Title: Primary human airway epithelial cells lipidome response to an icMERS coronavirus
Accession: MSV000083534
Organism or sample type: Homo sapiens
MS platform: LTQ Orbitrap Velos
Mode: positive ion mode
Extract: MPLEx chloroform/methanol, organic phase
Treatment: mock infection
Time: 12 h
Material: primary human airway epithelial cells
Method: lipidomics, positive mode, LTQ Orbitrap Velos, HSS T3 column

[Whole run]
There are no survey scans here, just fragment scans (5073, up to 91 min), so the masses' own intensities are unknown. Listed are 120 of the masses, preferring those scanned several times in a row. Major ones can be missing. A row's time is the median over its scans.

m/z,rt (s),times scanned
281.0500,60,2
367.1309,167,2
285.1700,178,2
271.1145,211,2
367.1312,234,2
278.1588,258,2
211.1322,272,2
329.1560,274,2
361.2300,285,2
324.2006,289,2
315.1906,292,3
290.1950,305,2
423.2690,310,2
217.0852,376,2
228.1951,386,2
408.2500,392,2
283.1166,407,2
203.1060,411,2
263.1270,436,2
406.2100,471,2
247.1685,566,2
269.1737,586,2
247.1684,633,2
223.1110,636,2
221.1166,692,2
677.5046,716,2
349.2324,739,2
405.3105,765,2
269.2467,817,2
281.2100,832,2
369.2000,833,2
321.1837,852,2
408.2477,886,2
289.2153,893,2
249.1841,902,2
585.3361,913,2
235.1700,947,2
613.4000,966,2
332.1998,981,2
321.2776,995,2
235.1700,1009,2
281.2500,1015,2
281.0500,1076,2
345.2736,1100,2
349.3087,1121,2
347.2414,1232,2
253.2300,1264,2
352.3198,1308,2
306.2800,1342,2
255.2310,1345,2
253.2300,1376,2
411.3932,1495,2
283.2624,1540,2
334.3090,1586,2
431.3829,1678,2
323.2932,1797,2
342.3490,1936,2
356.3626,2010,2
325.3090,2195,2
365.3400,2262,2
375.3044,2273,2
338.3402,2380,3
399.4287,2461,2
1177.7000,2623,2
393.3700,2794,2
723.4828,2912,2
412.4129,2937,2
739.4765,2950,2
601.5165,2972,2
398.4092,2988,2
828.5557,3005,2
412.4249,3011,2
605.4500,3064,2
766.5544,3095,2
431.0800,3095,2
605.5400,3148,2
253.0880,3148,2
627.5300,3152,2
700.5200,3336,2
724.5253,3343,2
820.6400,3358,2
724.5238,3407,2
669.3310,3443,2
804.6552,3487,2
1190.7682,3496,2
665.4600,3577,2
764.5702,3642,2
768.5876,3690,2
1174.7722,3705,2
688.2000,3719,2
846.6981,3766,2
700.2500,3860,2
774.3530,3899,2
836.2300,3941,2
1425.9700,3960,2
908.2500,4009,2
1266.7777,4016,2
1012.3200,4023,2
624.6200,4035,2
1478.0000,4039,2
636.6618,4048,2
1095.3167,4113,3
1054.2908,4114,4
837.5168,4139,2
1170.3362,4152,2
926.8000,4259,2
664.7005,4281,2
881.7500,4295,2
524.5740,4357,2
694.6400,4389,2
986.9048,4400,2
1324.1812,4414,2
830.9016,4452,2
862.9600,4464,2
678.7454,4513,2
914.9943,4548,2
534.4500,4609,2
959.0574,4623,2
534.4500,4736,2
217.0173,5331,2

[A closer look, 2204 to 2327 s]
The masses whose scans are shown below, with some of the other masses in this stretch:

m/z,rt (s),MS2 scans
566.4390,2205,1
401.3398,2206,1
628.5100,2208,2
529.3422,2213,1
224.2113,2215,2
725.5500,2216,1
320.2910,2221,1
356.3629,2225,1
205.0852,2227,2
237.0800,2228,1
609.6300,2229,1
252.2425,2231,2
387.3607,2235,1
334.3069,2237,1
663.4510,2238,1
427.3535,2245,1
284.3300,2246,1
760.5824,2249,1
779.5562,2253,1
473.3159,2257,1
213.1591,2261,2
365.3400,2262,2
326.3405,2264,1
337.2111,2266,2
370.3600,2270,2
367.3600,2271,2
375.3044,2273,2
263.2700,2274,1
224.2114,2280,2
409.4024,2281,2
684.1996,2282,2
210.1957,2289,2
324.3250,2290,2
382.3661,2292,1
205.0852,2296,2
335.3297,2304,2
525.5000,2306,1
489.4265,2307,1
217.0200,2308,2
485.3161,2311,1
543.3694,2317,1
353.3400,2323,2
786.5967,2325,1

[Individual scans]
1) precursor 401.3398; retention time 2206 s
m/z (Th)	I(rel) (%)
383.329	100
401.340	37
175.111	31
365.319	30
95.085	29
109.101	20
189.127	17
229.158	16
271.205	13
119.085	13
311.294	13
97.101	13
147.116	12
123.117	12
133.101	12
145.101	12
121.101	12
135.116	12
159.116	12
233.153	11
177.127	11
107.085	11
The ion is C27H45O2+. Likely class: Steroids and steroid derivatives.
Fragment ions:
401.340: C27H45O2+ precursor
383.329: C27H43O+ (H2O lost)
365.319: C27H41+ (2 H2O lost)
311.294: C20H39O2+ (C7H6 lost)
271.205: C19H27O+
233.153: C15H21O2+
229.158: C16H21O+
189.127: C13H17O+
177.127: C12H17O+
175.111: C12H15O+
159.116: C12H15+
147.116: C11H15+
145.101: C11H13+
135.116: C10H15+
133.101: C10H13+
123.117: C9H15+
121.101: C9H13+
119.085: C9H11+
109.101: C8H13+
107.085: C8H11+
97.101: C7H13+
95.085: C7H11+

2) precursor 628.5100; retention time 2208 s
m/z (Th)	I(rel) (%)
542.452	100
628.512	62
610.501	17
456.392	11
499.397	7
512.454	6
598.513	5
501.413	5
Level 4: C35H64F3N5O | [M+H]+.
Fragment ions:
628.512: C35H65F3N5O+ precursor
610.501: C35H63F3N5+ (H2O lost)
542.452: C33H59F3NO+ (C2H6N4 lost)
501.413: C28H52F3N4+
499.397: C28H50F3N4+

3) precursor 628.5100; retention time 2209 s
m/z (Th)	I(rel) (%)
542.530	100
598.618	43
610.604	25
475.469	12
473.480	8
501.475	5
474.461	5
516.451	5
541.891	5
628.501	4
Reads as inorganic or metal-containing ion.

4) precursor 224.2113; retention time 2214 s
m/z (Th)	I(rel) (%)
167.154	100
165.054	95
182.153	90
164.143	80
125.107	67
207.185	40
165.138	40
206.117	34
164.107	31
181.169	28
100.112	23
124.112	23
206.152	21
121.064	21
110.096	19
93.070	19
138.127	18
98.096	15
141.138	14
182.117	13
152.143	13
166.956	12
Best ion formula, uncertain: C13H26N3+. This spectrum alone may not be enough to confirm it.
Fragment ions:
207.185: C13H23N2+ (NH3 lost)
181.169: C11H21N2+ (C2H5N lost)
167.154: C10H19N2+ (C3H7N lost)
165.138: C10H17N2+ (C3H9N lost)
164.143: C11H18N+ (C2H8N2 lost)
152.143: C10H18N+ (C3H8N2 lost)
141.138: C8H17N2+ (C5H9N lost)
138.127: C9H16N+ (C4H10N2 lost)
125.107: C7H13N2+ (C6H13N lost)
124.112: C8H14N+
110.096: C7H12N+
100.112: C6H14N+
98.096: C6H12N+
93.070: C7H9+

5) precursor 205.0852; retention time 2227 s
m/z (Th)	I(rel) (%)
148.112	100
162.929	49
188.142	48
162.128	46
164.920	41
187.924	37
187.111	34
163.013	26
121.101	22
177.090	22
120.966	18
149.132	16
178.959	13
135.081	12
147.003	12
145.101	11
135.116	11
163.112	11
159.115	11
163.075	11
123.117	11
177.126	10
Best ion formula, uncertain: C12H13O3+. This spectrum alone may not be enough to confirm it.

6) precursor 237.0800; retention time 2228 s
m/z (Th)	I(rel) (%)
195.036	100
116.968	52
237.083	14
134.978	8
Reads as inorganic or metal-containing ion.

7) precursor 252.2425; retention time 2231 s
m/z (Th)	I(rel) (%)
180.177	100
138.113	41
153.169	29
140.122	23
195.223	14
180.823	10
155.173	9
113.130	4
The ion is C15H30N3+. This scan alone may not settle the call. Much of the strong signal is not assigned to this ion.

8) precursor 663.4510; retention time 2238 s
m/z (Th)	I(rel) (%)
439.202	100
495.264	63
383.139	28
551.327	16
Likely Tris(2,4-di-tert-butylphenyl)phosphate, CC(C)(C)c1ccc(OP(=O)(Oc2ccc(C(C)(C)C)cc2C(C)(C)C)Oc2ccc(C(C)(C)C)cc2C(C)(C)C)c(C(C)(C)C)c1 or a close isomer (C42H63O4P, [M+H]+). Likely class: Organic phosphoric acids and derivatives.
Structure candidates for C42H63O4P [M+H]+, most likely first:
Tris(2,4-di-tert-butylphenyl)phosphate, CC(C)(C)c1ccc(OP(=O)(Oc2ccc(C(C)(C)C)cc2C(C)(C)C)Oc2ccc(C(C)(C)C)cc2C(C)(C)C)c(C(C)(C)C)c1, p=43%
tris(3,5-ditert-butylphenyl) phosphate, CC(C)(C)c1cc(OP(=O)(Oc2cc(C(C)(C)C)cc(C(C)(C)C)c2)Oc2cc(C(C)(C)C)cc(C(C)(C)C)c2)cc(C(C)(C)C)c1, p=3%
none of these, p=54%
Fragment ions:
551.327: C34H48O4P+
495.264: C30H40O4P+
439.202: C26H32O4P+
383.139: C22H24O4P+

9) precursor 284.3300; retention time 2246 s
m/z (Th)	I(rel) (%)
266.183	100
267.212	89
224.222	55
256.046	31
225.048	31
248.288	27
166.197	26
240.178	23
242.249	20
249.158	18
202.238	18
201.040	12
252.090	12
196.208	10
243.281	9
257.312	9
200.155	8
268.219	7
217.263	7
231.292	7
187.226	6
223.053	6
Best ion formula, uncertain: C19H42N+. Much of the strong signal is not assigned to this ion.

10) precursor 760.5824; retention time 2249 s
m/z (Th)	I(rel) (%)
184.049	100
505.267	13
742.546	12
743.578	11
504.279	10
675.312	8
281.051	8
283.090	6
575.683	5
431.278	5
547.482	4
Best ion formula, uncertain: C42H83NO8P+. Likely class: Glycerophospholipids.
Fragment ions:
742.546: C42H79O8P+•
547.482: C32H68O4P+

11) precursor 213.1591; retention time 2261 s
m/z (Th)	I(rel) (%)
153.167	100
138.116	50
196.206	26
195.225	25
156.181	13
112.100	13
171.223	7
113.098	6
The ion is C11H21N2O2+. This scan alone may not settle the call. Much of the strong signal is not assigned to this ion.

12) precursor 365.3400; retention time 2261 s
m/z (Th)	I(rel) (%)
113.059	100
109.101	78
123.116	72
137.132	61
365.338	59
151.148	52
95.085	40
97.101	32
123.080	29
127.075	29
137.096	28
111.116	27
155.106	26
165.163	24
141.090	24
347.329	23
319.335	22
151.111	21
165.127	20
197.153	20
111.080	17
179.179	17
The ion is C24H45O2+.
Fragment ions:
365.338: C24H45O2+ precursor
347.329: C24H43O+ (H2O lost)
319.335: C23H43+ (CH2O2 lost)
197.153: C12H21O2+
179.179: C13H23+
165.163: C12H21+
165.127: C11H17O+
155.106: C9H15O2+
151.148: C11H19+
151.111: C10H15O+
141.090: C8H13O2+
137.132: C10H17+
137.096: C9H13O+
127.075: C7H11O2+
123.116: C9H15+
123.080: C8H11O+
113.059: C6H9O2+
111.116: C8H15+
111.080: C7H11O+
109.101: C8H13+
97.101: C7H13+
95.085: C7H11+

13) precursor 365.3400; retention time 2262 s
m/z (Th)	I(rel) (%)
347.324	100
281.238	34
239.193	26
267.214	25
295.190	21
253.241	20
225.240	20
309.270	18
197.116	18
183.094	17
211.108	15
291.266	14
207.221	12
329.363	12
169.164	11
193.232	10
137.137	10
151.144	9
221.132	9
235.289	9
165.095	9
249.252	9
The ion is C24H45O2+. This scan alone may not settle the call. Much of the strong signal is not assigned to this ion.

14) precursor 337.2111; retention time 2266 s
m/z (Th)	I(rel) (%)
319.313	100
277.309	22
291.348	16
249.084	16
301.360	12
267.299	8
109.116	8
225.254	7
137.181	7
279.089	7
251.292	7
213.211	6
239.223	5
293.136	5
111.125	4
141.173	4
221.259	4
Best ion formula, uncertain: C18H29N2O4+. Much of the strong signal is not assigned to this ion.

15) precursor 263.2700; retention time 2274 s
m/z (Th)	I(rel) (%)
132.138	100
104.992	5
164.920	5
Best ion formula, uncertain: C14H35N2O2+.
Fragment ions:
132.138: C7H18NO+

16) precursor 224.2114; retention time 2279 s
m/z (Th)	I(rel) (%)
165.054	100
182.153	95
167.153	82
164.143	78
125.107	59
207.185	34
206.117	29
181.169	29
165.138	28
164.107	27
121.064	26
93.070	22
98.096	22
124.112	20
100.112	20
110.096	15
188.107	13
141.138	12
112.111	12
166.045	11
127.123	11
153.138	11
Ion C13H26N3+, likely [M+H]+ of C13H25N3; structure open.
Structure candidates for C13H25N3 [M+H]+, most likely first:
CC(C)C1N2CC3(C)CN1CC(C)(C2)C3N, p=11%
none of these, p=89%
Fragment ions:
207.185: C13H23N2+ (NH3 lost)
181.169: C11H21N2+ (C2H5N lost)
167.153: C10H19N2+ (C3H7N lost)
165.138: C10H17N2+ (C3H9N lost)
164.143: C11H18N+ (C2H8N2 lost)
153.138: C9H17N2+ (C4H9N lost)
141.138: C8H17N2+ (C5H9N lost)
127.123: C7H15N2+ (C6H11N lost)
125.107: C7H13N2+ (C6H13N lost)
124.112: C8H14N+
112.111: C7H14N+
110.096: C7H12N+
100.112: C6H14N+
98.096: C6H12N+
93.070: C7H9+

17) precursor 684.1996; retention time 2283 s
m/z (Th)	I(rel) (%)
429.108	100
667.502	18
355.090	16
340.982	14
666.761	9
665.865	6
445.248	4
Reads as siloxane background ion. This scan alone may not settle the call.

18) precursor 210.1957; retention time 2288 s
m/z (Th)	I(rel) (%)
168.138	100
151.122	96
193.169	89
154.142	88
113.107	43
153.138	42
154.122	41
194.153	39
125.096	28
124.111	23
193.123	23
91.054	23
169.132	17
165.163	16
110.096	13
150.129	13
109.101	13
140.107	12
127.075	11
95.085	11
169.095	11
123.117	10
The ion is C12H24N3+. This scan alone may not settle the call.

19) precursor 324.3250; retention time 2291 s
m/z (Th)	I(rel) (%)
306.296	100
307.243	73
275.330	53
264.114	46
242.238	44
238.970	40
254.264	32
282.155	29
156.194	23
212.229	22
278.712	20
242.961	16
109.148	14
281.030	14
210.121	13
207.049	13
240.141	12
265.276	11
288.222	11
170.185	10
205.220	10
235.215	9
Best ion formula, uncertain: C21H42NO+. This scan alone may not settle the call. Much of the strong signal is not assigned to this ion.

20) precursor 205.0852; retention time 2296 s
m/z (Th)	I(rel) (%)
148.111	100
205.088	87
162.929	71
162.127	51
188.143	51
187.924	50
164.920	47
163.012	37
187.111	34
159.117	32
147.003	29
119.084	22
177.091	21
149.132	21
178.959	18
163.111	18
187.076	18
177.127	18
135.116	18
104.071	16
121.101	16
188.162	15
Best ion formula, uncertain: C12H13O3+. This spectrum alone may not be enough to confirm it.

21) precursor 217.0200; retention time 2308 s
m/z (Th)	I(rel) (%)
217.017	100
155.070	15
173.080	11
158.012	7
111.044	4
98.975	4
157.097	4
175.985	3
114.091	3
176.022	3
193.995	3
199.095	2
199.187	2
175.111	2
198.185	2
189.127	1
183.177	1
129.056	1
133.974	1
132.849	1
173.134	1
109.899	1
No confident match or formula.

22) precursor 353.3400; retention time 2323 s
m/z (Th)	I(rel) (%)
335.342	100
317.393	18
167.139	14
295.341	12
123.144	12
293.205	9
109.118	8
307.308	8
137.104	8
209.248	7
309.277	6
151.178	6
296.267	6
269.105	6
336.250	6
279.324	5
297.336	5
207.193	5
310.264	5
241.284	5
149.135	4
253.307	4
The ion is C23H45O2+. This scan alone may not settle the call. Much of the strong signal is not assigned to this ion.

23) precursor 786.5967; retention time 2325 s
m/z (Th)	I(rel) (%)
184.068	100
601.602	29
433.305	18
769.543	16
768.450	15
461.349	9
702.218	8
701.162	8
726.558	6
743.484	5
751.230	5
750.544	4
Best ion formula, uncertain: C44H85NO8P+. Much of the strong signal is not assigned to this ion.

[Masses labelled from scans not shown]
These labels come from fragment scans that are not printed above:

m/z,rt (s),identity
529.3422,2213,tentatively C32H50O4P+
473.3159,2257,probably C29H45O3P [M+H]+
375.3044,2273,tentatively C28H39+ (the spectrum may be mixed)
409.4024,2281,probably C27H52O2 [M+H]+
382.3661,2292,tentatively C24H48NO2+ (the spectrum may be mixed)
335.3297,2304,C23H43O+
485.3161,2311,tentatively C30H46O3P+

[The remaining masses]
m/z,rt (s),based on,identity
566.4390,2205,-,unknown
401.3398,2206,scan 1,C27H45O2+
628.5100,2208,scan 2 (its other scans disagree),probably C35H64F3N5O [M+H]+
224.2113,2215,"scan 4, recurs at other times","tentatively C13H26N3+ (perhaps background, or a peak's tail)"
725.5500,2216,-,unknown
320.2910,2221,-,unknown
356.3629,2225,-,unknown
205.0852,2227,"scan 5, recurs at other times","tentatively C12H13O3+ (perhaps background, or a peak's tail)"
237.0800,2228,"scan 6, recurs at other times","probably an inorganic or metal-containing ion (perhaps background, or a peak's tail)"
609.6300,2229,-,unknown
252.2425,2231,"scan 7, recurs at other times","probably C15H30N3+ (the spectrum may be mixed) (perhaps background, or a peak's tail)"
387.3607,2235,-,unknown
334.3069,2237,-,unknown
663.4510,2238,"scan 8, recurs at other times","likely Tris(2,4-di-tert-butylphenyl)phosphate or an isomer, C42H63O4P [M+H]+, usually a lab contaminant (perhaps background, or a peak's tail)"
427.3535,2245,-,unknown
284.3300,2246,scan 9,tentatively C19H42N+ (the spectrum may be mixed)
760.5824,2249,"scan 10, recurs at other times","tentatively C42H83NO8P+ (perhaps background, or a peak's tail)"
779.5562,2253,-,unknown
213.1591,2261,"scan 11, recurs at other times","probably C11H21N2O2+ (the spectrum may be mixed) (perhaps background, or a peak's tail)"
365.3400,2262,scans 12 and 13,C24H45O2+
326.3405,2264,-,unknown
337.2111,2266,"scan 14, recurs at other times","tentatively C18H29N2O4+ (the spectrum may be mixed) (perhaps background, or a peak's tail)"
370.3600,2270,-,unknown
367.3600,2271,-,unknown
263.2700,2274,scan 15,tentatively C14H35N2O2+
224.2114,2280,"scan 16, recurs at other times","probably C13H25N3 [M+H]+ (perhaps background, or a peak's tail)"
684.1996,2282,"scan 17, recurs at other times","probably a siloxane background ion (perhaps background, or a peak's tail)"
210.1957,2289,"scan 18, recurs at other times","probably C12H24N3+ (perhaps background, or a peak's tail)"
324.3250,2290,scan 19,tentatively C21H42NO+ (the spectrum may be mixed)
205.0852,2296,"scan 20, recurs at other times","tentatively C12H13O3+ (perhaps background, or a peak's tail)"
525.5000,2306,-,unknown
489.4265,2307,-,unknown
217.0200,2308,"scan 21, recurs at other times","unknown (perhaps background, or a peak's tail)"
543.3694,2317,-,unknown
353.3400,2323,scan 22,probably C23H45O2+ (the spectrum may be mixed)
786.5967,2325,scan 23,tentatively C44H85NO8P+ (the spectrum may be mixed)